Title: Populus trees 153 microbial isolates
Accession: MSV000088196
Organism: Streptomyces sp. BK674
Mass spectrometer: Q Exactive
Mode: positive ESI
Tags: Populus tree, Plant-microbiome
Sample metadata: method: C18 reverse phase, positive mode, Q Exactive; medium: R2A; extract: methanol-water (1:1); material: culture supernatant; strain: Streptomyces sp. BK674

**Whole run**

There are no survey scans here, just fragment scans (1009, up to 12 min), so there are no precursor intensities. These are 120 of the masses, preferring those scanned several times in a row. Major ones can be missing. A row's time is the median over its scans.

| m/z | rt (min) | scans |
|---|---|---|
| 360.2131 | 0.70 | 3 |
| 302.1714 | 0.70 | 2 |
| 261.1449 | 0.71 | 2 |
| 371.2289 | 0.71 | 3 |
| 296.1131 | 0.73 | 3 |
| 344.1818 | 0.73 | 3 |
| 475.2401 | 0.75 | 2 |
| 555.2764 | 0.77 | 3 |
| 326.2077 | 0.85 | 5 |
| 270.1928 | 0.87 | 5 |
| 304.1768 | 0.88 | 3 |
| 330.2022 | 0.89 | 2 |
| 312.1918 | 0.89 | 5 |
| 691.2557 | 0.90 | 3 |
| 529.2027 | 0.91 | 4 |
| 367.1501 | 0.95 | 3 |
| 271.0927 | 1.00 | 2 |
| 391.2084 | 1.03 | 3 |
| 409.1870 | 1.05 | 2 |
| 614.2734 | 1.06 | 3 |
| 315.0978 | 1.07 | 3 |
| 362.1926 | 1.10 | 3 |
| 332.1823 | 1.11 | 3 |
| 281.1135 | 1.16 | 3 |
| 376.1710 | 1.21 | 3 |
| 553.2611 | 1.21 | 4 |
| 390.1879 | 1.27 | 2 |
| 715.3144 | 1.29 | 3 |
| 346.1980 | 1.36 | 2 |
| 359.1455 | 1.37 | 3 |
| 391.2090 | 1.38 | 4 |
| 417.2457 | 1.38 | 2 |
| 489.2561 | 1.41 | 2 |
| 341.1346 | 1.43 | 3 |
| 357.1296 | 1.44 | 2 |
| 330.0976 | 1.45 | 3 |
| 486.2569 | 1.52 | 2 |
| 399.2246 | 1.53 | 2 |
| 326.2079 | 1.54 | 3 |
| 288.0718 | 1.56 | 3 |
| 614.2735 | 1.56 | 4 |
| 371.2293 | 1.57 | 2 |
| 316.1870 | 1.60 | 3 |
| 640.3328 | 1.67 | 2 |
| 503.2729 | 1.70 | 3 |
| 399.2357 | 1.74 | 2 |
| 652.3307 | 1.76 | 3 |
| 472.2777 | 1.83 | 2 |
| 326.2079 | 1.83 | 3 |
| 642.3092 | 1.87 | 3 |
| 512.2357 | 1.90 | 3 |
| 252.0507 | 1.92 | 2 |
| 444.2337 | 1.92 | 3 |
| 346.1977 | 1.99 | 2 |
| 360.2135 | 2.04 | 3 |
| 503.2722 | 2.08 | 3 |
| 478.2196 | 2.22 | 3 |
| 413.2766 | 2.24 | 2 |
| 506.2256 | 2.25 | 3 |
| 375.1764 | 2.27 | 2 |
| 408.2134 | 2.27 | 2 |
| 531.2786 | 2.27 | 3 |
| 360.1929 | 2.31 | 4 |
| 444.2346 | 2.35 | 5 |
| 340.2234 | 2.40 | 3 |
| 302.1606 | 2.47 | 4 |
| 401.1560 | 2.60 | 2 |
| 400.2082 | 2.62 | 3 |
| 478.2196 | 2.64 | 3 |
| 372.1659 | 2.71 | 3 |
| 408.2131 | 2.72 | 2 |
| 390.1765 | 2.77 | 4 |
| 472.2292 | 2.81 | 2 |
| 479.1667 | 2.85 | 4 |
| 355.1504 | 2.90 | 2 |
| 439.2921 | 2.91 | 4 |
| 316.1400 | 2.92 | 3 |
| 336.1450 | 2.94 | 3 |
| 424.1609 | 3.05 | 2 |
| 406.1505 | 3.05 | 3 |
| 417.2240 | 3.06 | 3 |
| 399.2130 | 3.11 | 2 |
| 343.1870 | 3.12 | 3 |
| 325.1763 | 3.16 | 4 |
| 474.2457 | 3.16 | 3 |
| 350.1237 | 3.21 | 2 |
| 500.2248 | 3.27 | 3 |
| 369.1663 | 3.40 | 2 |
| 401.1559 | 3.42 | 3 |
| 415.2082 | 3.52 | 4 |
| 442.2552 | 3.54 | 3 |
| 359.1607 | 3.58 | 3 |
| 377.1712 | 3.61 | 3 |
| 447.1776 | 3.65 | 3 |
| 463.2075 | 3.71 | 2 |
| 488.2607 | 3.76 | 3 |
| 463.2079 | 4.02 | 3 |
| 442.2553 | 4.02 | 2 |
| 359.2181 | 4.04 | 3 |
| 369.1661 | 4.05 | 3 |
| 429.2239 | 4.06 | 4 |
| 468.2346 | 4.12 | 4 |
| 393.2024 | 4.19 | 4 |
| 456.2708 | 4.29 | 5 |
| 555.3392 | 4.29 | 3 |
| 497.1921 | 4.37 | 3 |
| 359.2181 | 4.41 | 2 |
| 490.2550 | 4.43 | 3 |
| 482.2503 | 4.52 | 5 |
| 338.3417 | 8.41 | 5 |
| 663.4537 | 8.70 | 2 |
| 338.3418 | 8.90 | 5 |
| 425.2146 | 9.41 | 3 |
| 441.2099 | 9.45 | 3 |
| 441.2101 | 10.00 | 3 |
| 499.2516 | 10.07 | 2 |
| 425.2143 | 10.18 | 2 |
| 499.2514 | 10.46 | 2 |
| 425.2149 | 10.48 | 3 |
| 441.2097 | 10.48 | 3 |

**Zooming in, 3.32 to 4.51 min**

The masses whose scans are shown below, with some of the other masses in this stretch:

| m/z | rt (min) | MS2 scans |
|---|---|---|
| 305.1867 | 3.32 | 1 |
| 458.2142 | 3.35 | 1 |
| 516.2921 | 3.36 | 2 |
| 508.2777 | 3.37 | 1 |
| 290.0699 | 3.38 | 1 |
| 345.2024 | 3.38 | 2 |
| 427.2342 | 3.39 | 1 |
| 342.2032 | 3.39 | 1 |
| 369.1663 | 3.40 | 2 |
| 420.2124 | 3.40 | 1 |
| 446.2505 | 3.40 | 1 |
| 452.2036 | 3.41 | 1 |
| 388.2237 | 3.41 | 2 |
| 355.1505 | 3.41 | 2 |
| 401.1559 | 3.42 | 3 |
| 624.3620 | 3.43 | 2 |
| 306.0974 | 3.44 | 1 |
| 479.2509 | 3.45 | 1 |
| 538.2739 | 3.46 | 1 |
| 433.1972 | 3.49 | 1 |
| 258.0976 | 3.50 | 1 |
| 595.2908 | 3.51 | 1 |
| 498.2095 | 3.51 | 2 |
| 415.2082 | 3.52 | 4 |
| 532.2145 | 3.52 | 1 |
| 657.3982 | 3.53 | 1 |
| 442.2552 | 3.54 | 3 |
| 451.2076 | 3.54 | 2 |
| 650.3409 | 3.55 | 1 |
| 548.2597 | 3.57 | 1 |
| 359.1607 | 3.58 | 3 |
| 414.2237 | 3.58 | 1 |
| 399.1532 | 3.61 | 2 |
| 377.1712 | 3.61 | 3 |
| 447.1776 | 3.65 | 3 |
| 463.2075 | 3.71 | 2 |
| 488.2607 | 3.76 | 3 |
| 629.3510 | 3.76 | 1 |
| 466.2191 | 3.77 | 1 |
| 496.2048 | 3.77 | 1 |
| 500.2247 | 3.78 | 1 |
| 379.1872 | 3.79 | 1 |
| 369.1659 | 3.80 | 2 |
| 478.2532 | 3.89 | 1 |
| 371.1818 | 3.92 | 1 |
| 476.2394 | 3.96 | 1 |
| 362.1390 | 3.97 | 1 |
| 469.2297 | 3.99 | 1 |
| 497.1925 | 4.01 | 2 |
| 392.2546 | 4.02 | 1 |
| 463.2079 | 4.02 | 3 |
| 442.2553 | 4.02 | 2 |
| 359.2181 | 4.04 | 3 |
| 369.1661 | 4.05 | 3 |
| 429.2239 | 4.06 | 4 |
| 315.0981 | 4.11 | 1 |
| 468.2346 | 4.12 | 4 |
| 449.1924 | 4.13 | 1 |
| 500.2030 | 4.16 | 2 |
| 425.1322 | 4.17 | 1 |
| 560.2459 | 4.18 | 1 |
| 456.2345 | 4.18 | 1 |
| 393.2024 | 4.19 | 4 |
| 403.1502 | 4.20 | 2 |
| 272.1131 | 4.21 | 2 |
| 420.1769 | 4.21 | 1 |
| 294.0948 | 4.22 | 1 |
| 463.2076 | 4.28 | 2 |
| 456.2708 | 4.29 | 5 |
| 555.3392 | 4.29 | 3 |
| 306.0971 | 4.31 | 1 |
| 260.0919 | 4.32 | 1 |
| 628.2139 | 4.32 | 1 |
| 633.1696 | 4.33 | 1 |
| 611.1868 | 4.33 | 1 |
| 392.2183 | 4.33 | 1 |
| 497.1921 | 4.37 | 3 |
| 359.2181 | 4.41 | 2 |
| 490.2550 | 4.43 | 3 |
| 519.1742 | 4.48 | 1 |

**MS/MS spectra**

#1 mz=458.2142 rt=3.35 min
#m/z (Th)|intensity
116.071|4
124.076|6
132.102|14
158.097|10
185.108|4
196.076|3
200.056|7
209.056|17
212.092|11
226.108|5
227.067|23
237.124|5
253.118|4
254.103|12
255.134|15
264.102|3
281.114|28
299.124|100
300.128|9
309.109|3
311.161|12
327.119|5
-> Neutral losses: C8H13NO5 to 255.134. Fragments with one fitting formula: 158.097 C11H12N+, 132.102 C6H14NO2+, 124.076 C7H10NO+. Ranked ion formulas (unconfirmed): C20H32N3O9+, score 0.26.

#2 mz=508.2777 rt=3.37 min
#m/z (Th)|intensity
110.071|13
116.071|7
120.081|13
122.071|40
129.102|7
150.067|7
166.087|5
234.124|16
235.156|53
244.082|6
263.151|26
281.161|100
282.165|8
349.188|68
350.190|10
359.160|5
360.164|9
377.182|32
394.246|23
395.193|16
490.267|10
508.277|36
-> Fragments with one fitting formula: 166.087 C9H12NO2+, 122.071 C6H8N3+, 116.071 C5H10NO2+, 110.071 C5H8N3+. Ranked ion formulas (unconfirmed): C24H38N5O7+, score 0.11.

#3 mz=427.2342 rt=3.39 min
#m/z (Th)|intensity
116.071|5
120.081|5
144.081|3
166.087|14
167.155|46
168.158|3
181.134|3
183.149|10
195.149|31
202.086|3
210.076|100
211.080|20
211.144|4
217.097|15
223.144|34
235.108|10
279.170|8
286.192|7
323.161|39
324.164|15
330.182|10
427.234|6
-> Ion C23H31N4O4+, likely [M+H]+ of C23H30N4O4; structure open. This scan alone may not settle the call.
Assigned peaks:
116.071 = C5H10NO2+
166.087 = C9H12NO2+
167.155 = C10H19N2+
183.149 = C10H19N2O+
195.149 = C11H19N2O+
210.076 = C10H12NO4+
211.144 = C11H19N2O2+
217.097 = C12H13N2O2+
223.144 = C12H19N2O2+
235.108 = C12H15N2O3+
279.170 = C15H23N2O3+
286.192 = C17H24N3O+
330.182 = C18H24N3O3+
427.234 = C23H31N4O4+ precursor

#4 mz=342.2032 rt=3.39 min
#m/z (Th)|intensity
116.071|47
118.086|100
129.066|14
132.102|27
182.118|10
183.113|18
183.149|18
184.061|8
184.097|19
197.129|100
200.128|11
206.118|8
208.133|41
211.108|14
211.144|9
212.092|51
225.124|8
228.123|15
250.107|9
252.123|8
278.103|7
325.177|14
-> Ion C16H28N3O5+, likely [M+H]+ of C16H27N3O5; structure open.
Assigned peaks:
116.071 = C5H10NO2+
118.086 = C5H12NO2+
129.066 = C5H9N2O2+
132.102 = C6H14NO2+
182.118 = C10H16NO2+
183.113 = C9H15N2O2+
183.149 = C10H19N2O+
184.061 = C8H10NO4+
184.097 = C9H14NO3+
197.129 = C10H17N2O2+
200.128 = C10H18NO3+
206.118 = C12H16NO2+
208.133 = C12H18NO2+
211.108 = C10H15N2O3+
211.144 = C11H19N2O2+
212.092 = C10H14NO4+
225.124 = C11H17N2O3+
228.123 = C11H18NO4+
250.107 = C13H16NO4+
252.123 = C13H18NO4+
325.177 = C16H25N2O5+

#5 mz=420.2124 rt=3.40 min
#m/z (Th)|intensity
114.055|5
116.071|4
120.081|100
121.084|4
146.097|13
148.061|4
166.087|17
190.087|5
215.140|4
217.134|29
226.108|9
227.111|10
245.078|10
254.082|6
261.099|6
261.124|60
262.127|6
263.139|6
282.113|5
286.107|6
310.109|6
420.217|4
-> Ion C21H30N3O6+, likely [M+H]+ of C21H29N3O6; structure open.
Assigned peaks:
114.055 = C5H8NO2+
116.071 = C5H10NO2+
146.097 = C10H12N+
166.087 = C9H12NO2+
190.087 = C11H12NO2+
215.140 = C10H19N2O3+
217.134 = C13H17N2O+
226.108 = C11H16NO4+
245.078 = C9H13N2O6+
261.124 = C14H17N2O3+
263.139 = C14H19N2O3+
286.107 = C16H16NO4+
310.109 = C18H16NO4+
420.217 = C21H30N3O6+ precursor

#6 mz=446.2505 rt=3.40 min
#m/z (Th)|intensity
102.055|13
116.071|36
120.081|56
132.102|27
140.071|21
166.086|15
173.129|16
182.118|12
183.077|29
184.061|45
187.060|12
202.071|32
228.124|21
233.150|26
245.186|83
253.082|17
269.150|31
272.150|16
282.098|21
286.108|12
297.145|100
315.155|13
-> Best ion formula, uncertain: C20H36N3O8+.
Assigned peaks:
102.055 = C4H8NO2+
116.071 = C5H10NO2+
132.102 = C6H14NO2+
140.071 = C7H10NO2+
166.086 = C9H12NO2+
173.129 = C8H17N2O2+
182.118 = C10H16NO2+
183.077 = C8H11N2O3+
184.061 = C8H10NO4+
187.060 = C8H11O5+
202.071 = C8H12NO5+
228.124 = C11H18NO4+
233.150 = C10H21N2O4+
245.186 = C12H25N2O3+
269.150 = C13H21N2O4+
272.150 = C13H22NO5+
297.145 = C14H21N2O5+
315.155 = C14H23N2O6+

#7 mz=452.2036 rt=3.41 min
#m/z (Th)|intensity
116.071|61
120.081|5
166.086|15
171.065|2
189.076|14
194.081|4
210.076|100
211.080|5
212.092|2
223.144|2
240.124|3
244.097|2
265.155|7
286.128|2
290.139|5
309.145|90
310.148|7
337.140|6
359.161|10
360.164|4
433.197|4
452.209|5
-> Fragments with one fitting formula: 116.071 C5H10NO2+. Ranked ion formulas (unconfirmed): C21H30N3O8+, score 0.12.

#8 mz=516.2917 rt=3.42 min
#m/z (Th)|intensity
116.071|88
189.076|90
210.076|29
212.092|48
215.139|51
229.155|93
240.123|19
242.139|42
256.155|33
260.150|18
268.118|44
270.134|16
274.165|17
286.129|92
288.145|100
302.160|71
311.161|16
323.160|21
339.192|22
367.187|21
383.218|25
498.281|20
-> Ion C24H42N3O9+, likely [M+H]+ of C24H41N3O9; structure open.
Assigned peaks:
116.071 = C5H10NO2+
189.076 = C8H13O5+
210.076 = C10H12NO4+
212.092 = C10H14NO4+
215.139 = C10H19N2O3+
229.155 = C11H21N2O3+
240.123 = C12H18NO4+
242.139 = C12H20NO4+
256.155 = C13H22NO4+
260.150 = C12H22NO5+
268.118 = C13H18NO5+
270.134 = C13H20NO5+
274.165 = C13H24NO5+
286.129 = C13H20NO6+
288.145 = C13H22NO6+
302.160 = C14H24NO6+
311.161 = C15H23N2O5+
323.160 = C16H23N2O5+
339.192 = C17H27N2O5+
367.187 = C18H27N2O6+
383.218 = C19H31N2O6+
498.281 = C24H40N3O8+

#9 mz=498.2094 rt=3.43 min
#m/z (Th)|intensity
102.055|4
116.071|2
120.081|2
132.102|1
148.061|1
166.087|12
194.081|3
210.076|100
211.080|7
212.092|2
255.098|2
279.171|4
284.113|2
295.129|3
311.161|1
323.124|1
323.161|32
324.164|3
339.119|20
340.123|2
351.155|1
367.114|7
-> Ranked ion formulas (unconfirmed): C22H32N3O10+, score 0.09.

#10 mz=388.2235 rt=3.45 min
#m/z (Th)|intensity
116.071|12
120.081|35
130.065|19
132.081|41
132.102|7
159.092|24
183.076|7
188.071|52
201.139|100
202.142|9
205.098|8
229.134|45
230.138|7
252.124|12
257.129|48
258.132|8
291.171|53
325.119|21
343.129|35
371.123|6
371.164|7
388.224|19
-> Ion C21H30N3O4+, likely [M+H]+ of C21H29N3O4; structure open.
Assigned peaks:
116.071 = C5H10NO2+
130.065 = C9H8N+
132.081 = C9H10N+
132.102 = C6H14NO2+
159.092 = C10H11N2+
183.076 = C8H11N2O3+
188.071 = C11H10NO2+
201.139 = C13H17N2+
205.098 = C11H13N2O2+
229.134 = C14H17N2O+
252.124 = C13H18NO4+
257.129 = C15H17N2O2+
291.171 = C16H23N2O3+
388.224 = C21H30N3O4+ precursor

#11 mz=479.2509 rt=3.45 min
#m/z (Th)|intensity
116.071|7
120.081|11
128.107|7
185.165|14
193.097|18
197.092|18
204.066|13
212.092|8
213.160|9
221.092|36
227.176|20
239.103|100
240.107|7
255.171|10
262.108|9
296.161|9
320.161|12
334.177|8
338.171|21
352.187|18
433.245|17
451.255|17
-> Neutral losses: CO to 451.255, CH2O2 to 433.245. Fragments with one fitting formula: 128.107 C7H14NO+, 116.071 C5H10NO2+. Ranked ion formulas (unconfirmed): C23H35N4O7+, score 0.33.

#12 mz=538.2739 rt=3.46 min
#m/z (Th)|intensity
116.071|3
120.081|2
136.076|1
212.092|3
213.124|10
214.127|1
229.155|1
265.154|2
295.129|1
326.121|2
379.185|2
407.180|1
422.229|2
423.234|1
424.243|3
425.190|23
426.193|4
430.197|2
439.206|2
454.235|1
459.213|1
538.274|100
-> Best ion formula, uncertain: C26H40N3O9+. This scan alone may not settle the call.

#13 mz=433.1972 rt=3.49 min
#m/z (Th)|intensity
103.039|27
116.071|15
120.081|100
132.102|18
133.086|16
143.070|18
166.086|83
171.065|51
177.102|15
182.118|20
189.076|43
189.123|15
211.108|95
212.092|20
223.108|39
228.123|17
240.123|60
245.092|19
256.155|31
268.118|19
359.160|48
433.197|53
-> Best ion formula, uncertain: C22H29N2O7+.
Assigned peaks:
103.039 = C4H7O3+
116.071 = C5H10NO2+
132.102 = C6H14NO2+
133.086 = C6H13O3+
143.070 = C7H11O3+
166.086 = C9H12NO2+
171.065 = C8H11O4+
177.102 = C10H13N2O+
182.118 = C10H16NO2+
189.076 = C8H13O5+
189.123 = C8H17N2O3+
211.108 = C10H15N2O3+
212.092 = C10H14NO4+
223.108 = C11H15N2O3+
228.123 = C11H18NO4+
240.123 = C12H18NO4+
245.092 = C13H13N2O3+
256.155 = C13H22NO4+
268.118 = C13H18NO5+
359.160 = C19H23N2O5+
433.197 = C22H29N2O7+ precursor

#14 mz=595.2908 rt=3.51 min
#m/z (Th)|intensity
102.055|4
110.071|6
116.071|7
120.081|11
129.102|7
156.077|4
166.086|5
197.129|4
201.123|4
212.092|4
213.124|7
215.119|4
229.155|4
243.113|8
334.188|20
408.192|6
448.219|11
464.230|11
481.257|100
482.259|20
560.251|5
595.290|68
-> Fragments with one fitting formula: 116.071 C5H10NO2+, 110.071 C5H8N3+.

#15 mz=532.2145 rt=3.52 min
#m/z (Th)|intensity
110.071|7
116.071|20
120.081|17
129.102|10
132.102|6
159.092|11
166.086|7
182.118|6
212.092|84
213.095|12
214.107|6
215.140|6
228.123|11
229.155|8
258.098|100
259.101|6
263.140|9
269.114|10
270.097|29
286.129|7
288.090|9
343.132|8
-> Ion C22H34N3O12+, likely [2M+NH4]+ of C11H15NO6; structure open. Class: Carboxylic acids and derivatives. This ion alone may not settle the call.
Assigned peaks:
110.071 = C5H8N3+
116.071 = C5H10NO2+
132.102 = C6H14NO2+
159.092 = C10H11N2+
166.086 = C9H12NO2+
182.118 = C10H16NO2+
212.092 = C10H14NO4+
214.107 = C10H16NO4+
215.140 = C10H19N2O3+
228.123 = C11H18NO4+
229.155 = C11H21N2O3+
258.098 = C11H16NO6+
263.140 = C14H19N2O3+
269.114 = C12H17N2O5+
270.097 = C12H16NO6+
286.129 = C13H20NO6+

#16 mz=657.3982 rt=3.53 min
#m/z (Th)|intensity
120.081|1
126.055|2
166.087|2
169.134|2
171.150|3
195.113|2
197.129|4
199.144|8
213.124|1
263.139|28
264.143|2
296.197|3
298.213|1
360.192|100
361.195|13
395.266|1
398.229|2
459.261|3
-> Likely CC(C)C(N)C(=O)NC(C(=O)NC(C(=O)N1CCCC1C(=O)N1CCCC1C(=O)NC(Cc1ccccc1)C(=O)O)C(C)C)C(C)C or a close isomer (C34H52N6O7, [M+H]+). Class: Polypeptides.
Assigned peaks:
197.129 = C10H17N2O2+
199.144 = C10H19N2O2+
263.139 = C14H19N2O3+
360.192 = C19H26N3O4+

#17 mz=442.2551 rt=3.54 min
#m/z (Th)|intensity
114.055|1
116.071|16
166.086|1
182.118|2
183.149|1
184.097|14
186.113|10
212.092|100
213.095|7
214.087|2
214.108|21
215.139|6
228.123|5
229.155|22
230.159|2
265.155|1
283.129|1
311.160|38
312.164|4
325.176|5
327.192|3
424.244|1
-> Ion C21H36N3O7+, likely [M+H]+ of C21H35N3O7; structure open.
Assigned peaks:
116.071 = C5H10NO2+
184.097 = C9H14NO3+
186.113 = C9H16NO3+
212.092 = C10H14NO4+
214.108 = C10H16NO4+
215.139 = C10H19N2O3+
228.123 = C11H18NO4+
229.155 = C11H21N2O3+
311.160 = C15H23N2O5+
325.176 = C16H25N2O5+

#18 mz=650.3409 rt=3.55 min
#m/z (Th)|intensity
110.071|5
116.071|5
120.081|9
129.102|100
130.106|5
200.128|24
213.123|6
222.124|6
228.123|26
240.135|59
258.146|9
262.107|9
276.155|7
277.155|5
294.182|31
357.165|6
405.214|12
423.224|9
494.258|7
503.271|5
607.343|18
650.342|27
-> Fragments with one fitting formula: 110.071 C5H8N3+.

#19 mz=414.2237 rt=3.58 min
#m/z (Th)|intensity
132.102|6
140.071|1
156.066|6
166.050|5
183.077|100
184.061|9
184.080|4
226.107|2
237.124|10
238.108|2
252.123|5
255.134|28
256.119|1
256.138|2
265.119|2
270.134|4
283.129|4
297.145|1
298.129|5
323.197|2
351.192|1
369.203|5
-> Ranked ion formulas (unconfirmed): C19H32N3O7+, score 0.69. Top candidate: [M+H]+ of C19H31N3O7. Under C19H32N3O7+: assigned product ions: 369.203 C18H29N2O6+, 298.129 C14H20NO6+, 255.134 C12H19N2O4+, 252.123 C13H18NO4+, 237.124 C12H17N2O3+, 184.061 C8H10NO4+, 183.077 C8H11N2O3+, 166.050 C8H8NO3+, 156.066 C7H10NO3+, 132.102 C6H14NO2+.

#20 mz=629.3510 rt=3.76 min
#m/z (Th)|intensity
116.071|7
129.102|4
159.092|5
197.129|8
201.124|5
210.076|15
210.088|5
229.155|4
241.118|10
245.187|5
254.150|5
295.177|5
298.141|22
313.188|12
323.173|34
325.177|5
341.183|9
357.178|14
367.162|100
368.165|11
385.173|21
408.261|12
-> Best ion formula, uncertain: C28H49N6O10+.
Assigned peaks:
116.071 = C5H10NO2+
159.092 = C10H11N2+
197.129 = C10H17N2O2+
201.124 = C9H17N2O3+
210.076 = C10H12NO4+
210.088 = C9H12N3O3+
229.155 = C11H21N2O3+
241.118 = C11H17N2O4+
245.187 = C12H25N2O3+
254.150 = C12H20N3O3+
295.177 = C14H23N4O3+
298.141 = C13H20N3O5+
313.188 = C14H25N4O4+
341.183 = C15H25N4O5+
357.178 = C15H25N4O6+
367.162 = C16H23N4O6+
385.173 = C16H25N4O7+
408.261 = C20H34N5O4+

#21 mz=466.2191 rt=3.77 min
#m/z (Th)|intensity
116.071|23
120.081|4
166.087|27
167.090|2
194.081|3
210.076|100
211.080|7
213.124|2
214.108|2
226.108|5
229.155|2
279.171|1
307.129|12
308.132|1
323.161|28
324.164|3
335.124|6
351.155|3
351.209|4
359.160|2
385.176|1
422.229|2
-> Best ion formula, uncertain: C22H32N3O8+.
Assigned peaks:
116.071 = C5H10NO2+
166.087 = C9H12NO2+
210.076 = C10H12NO4+
226.108 = C11H16NO4+
307.129 = C15H19N2O5+
323.161 = C16H23N2O5+
335.124 = C16H19N2O6+

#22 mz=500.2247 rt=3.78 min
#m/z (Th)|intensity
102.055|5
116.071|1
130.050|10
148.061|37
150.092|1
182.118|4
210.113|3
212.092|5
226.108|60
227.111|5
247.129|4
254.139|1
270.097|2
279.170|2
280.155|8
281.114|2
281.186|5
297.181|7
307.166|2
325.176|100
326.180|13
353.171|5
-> Fragments with one fitting formula: 148.061 C5H10NO4+, 130.050 C5H8NO3+. Ranked ion formulas (unconfirmed): C22H34N3O10+, score 0.27.

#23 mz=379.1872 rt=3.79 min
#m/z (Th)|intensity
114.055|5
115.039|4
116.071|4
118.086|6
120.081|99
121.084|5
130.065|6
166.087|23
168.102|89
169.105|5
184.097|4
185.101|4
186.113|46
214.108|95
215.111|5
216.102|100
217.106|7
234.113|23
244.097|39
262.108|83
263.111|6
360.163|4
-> Ion C19H27N2O6+, likely [M+H]+ of C19H26N2O6; structure open. Class: Carboxylic acids and derivatives.
Assigned peaks:
114.055 = C5H8NO2+
115.039 = C5H7O3+
116.071 = C5H10NO2+
118.086 = C5H12NO2+
130.065 = C9H8N+
166.087 = C9H12NO2+
168.102 = C9H14NO2+
184.097 = C9H14NO3+
186.113 = C9H16NO3+
214.108 = C10H16NO4+
216.102 = C13H14NO2+
234.113 = C13H16NO3+
244.097 = C14H14NO3+
262.108 = C14H16NO4+

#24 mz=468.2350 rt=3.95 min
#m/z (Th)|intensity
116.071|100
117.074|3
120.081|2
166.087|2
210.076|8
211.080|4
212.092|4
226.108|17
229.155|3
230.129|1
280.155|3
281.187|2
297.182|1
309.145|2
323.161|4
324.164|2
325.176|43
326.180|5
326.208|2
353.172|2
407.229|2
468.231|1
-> Ion C22H34N3O8+, likely [M+H]+ of C22H33N3O8; structure open.
Assigned peaks:
116.071 = C5H10NO2+
210.076 = C10H12NO4+
226.108 = C11H16NO4+
325.176 = C16H25N2O5+
468.231 = C22H34N3O8+ precursor

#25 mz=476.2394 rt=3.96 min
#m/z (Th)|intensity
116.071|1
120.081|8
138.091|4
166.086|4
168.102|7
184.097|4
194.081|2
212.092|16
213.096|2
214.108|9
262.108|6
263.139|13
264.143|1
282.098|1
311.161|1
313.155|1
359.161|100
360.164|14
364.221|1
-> Best ion formula, uncertain: C24H34N3O7+. This ion alone may not settle the call.
Assigned peaks:
166.086 = C9H12NO2+
168.102 = C9H14NO2+
184.097 = C9H14NO3+
212.092 = C10H14NO4+
214.108 = C10H16NO4+
262.108 = C14H16NO4+
263.139 = C14H19N2O3+
359.161 = C19H23N2O5+

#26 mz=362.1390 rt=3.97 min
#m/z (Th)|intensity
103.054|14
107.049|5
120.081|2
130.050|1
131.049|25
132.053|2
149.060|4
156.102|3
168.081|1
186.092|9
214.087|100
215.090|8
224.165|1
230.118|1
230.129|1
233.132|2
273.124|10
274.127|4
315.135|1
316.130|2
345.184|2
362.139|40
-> Fragments with one fitting formula: 107.049 C7H7O+, 103.054 C8H7+.

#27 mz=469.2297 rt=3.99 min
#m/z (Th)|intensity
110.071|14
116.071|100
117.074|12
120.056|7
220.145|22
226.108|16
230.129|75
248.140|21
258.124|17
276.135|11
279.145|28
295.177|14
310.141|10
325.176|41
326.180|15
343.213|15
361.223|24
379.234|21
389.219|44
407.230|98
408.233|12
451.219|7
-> Ranked ion formulas (unconfirmed): C21H33N4O8+, score 0.65. Top candidate: [M+H]+ of C21H32N4O8. Under C21H33N4O8+: fragments: 451.219 C21H31N4O7+, 407.230 C20H31N4O5+, 379.234 C19H31N4O4+, 325.176 C16H25N2O5+, 310.141 C14H20N3O5+, 295.177 C14H23N4O3+, 279.145 C13H19N4O3+, 276.135 C14H18N3O3+, 258.124 C14H16N3O2+, 248.140 C13H18N3O2+, 230.129 C13H16N3O+, 226.108 C11H16NO4+, 220.145 C12H18N3O+, 120.056 C6H6N3+, 116.071 C5H10NO2+, 110.071 C5H8N3+.

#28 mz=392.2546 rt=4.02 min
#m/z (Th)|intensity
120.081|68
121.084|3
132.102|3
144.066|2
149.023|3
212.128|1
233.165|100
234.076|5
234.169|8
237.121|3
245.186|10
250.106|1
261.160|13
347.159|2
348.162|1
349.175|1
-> Tentatively Phe-Leu-Leu, CC(C)CC(NC(=O)C(CC(C)C)NC(=O)C(N)Cc1ccccc1)C(=O)O or a related isomer (C21H33N3O4, [M+H]+). Class: Polypeptides.
Assigned peaks:
233.165 = C14H21N2O+
234.076 = C12H12NO4+
245.186 = C12H25N2O3+
261.160 = C15H21N2O2+
Chance of each structure for C21H33N3O4 [M+H]+:
Phe-Leu-Leu, CC(C)CC(NC(=O)C(CC(C)C)NC(=O)C(N)Cc1ccccc1)C(=O)O (0.34)
Phe-Leu-Ile, CCC(C)C(NC(=O)C(CC(C)C)NC(=O)C(N)Cc1ccccc1)C(=O)O (0.14)
Phe-Ile-Leu, CCC(C)C(NC(=O)C(N)Cc1ccccc1)C(=O)NC(CC(C)C)C(=O)O (0.08)
Phe-Ile-Ile, CCC(C)C(NC(=O)C(NC(=O)C(N)Cc1ccccc1)C(C)CC)C(=O)O (0.05)
something else (0.39)

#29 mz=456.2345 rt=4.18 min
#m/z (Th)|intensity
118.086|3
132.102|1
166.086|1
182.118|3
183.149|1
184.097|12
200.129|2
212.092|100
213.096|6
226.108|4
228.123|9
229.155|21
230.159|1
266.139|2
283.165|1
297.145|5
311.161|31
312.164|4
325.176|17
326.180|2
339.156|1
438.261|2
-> Best ion formula, uncertain: C21H34N3O8+. This ion alone may not settle the call.
Assigned peaks:
184.097 = C9H14NO3+
212.092 = C10H14NO4+
228.123 = C11H18NO4+
229.155 = C11H21N2O3+
297.145 = C14H21N2O5+
311.161 = C15H23N2O5+
325.176 = C16H25N2O5+

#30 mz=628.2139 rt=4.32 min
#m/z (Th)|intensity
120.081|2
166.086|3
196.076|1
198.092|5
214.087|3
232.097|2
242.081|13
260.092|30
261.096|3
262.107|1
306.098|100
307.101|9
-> Composition C30H34N3O12+; not identified further. This ion alone may not settle the call.
Assigned peaks:
198.092 = C13H12NO+
242.081 = C14H12NO3+
260.092 = C14H14NO4+
306.098 = C15H16NO6+

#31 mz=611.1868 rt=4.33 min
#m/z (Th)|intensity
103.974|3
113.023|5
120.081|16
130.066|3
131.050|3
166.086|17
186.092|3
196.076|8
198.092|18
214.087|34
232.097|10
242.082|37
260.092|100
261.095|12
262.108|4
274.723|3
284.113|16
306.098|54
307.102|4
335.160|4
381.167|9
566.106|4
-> Composition C30H31N2O12+; not identified further. Class: Carboxylic acids and derivatives.
Assigned peaks:
113.023 = C5H5O3+
166.086 = C9H12NO2+
196.076 = C13H10NO+
198.092 = C13H12NO+
214.087 = C13H12NO2+
232.097 = C13H14NO3+
242.082 = C14H12NO3+
260.092 = C14H14NO4+
284.113 = C13H18NO6+
306.098 = C15H16NO6+
335.160 = C17H23N2O5+
381.167 = C18H25N2O7+

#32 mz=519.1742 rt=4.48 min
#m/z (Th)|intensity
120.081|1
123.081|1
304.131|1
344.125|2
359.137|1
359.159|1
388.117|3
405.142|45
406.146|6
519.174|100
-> Ion C26H28N2NaO8+, likely [M+Na]+ of C26H28N2O8; structure open.
Assigned peaks:
344.125 = C20H19NNaO3+
388.117 = C21H19NNaO5+
405.142 = C21H22N2NaO5+
519.174 = C26H28N2NaO8+ precursor

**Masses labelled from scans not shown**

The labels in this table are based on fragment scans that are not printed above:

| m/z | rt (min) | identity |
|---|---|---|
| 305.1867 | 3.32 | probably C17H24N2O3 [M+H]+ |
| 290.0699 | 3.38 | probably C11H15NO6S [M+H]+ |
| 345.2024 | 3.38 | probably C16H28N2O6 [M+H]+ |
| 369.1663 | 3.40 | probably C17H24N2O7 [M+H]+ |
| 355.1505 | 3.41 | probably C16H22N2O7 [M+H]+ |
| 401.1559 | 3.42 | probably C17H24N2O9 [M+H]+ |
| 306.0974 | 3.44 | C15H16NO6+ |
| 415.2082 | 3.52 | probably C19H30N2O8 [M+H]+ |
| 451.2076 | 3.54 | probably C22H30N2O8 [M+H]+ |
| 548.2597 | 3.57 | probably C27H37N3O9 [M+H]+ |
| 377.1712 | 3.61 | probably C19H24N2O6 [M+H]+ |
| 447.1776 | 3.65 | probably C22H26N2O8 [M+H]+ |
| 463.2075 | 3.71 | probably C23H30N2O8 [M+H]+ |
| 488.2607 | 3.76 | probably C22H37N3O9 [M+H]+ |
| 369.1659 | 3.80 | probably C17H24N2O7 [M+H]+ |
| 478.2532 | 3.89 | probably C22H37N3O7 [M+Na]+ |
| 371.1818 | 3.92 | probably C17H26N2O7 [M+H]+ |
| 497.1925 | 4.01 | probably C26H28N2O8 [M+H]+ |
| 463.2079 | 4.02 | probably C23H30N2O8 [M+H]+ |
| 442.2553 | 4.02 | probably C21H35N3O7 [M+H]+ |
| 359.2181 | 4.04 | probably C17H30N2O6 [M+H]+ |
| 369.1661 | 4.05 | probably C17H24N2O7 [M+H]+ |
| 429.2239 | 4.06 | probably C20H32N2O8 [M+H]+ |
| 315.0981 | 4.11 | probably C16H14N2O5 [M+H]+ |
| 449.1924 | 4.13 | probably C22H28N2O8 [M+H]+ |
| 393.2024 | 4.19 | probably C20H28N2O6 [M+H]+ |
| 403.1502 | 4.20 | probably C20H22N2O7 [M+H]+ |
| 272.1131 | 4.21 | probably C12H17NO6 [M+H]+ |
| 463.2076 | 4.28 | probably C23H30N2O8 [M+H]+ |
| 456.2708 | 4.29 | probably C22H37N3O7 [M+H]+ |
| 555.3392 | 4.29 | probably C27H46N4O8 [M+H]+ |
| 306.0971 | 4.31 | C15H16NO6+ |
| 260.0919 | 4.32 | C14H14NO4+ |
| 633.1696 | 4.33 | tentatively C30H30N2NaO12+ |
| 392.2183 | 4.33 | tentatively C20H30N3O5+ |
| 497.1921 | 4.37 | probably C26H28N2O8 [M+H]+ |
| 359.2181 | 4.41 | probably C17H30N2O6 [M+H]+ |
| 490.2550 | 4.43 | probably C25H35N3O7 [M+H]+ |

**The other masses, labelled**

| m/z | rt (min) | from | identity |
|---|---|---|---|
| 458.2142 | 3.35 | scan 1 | no label |
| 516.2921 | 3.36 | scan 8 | probably C24H41N3O9 [M+H]+ |
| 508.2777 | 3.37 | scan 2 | no label |
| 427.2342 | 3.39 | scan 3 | probably C23H30N4O4 [M+H]+ |
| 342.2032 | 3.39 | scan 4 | probably C16H27N3O5 [M+H]+ |
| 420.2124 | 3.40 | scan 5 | probably C21H29N3O6 [M+H]+ |
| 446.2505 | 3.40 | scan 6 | tentatively C20H36N3O8+ |
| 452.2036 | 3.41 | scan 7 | no label |
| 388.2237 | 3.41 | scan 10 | probably C21H29N3O4 [M+H]+ |
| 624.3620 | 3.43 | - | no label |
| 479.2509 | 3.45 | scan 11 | no label |
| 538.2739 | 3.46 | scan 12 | tentatively C26H40N3O9+ |
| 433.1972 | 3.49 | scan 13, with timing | probably [M+H-H2O]+ of the molecule that gives 451.2076 (C22H30N2O8) |
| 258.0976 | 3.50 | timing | probably [M+H]+ of the molecule that gives 532.2145 (C11H15NO6) |
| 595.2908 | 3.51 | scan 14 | no label |
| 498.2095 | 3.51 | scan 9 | no label |
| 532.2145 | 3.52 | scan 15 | probably C11H15NO6 [2M+NH4]+ |
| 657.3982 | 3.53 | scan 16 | likely CC(C)C(N)C(=O)NC(C(=O)NC(C(=O)N1CCCC1C(=O)N1CCCC1C(=O)NC(Cc1ccccc1)C(=O)O)C(C)C)C(C)C or an isomer, C34H52N6O7 [M+H]+ |
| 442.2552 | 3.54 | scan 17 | probably C21H35N3O7 [M+H]+ |
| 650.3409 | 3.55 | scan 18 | no label |
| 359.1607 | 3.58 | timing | probably [M+H-H2O]+ of the molecule that gives 377.1712 (C19H24N2O6) |
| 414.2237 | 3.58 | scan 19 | no label |
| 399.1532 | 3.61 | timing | probably [M+Na]+ of the molecule that gives 377.1712 (C19H24N2O6) |
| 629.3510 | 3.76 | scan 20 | tentatively C28H49N6O10+ |
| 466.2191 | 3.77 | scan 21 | tentatively C22H32N3O8+ |
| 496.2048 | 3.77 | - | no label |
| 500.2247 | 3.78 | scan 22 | no label |
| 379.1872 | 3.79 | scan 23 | probably C19H26N2O6 [M+H]+ |
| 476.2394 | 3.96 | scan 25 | tentatively C24H34N3O7+ |
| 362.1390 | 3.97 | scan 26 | no label |
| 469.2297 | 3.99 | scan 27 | no label |
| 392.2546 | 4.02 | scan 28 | tentatively Phe-Leu-Leu or an isomer, C21H33N3O4 [M+H]+ |
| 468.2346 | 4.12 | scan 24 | probably C22H33N3O8 [M+H]+ |
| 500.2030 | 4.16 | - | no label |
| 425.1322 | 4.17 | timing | probably [M+Na]+ of the molecule that gives 403.1502 (C20H22N2O7) |
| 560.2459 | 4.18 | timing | probably [2M+NH4]+ of the molecule that gives 272.1131 (C12H17NO6) |
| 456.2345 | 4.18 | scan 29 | tentatively C21H34N3O8+ |
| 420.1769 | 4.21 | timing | probably [M+NH4]+ of the molecule that gives 403.1502 (C20H22N2O7) |
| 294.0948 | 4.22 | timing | probably [M+Na]+ of the molecule that gives 272.1131 (C12H17NO6) |
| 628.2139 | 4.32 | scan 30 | probably C30H34N3O12+ |
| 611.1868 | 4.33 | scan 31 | C30H31N2O12+ |
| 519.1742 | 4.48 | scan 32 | probably C26H28N2O8 [M+Na]+ |

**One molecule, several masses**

- At 3.52 min, 2 masses probably come from one molecule, C11H15NO6: 532.2145 [2M+NH4]+ and 258.0976 [M+H]+.
- At 3.54 min, 2 masses probably come from one molecule, C22H30N2O8: 451.2076 [M+H]+ and 433.1972 [M+H-H2O]+.
- At 3.61 min, 3 masses probably come from one molecule, C19H24N2O6: 377.1712 [M+H]+, 399.1532 [M+Na]+ and 359.1607 [M+H-H2O]+.
- At 4.20 min, 3 masses probably come from one molecule, C20H22N2O7: 403.1502 [M+H]+, 425.1322 [M+Na]+ and 420.1769 [M+NH4]+.
- At 4.21 min, 3 masses probably come from one molecule, C12H17NO6: 272.1131 [M+H]+, 294.0948 [M+Na]+ and 560.2459 [2M+NH4]+.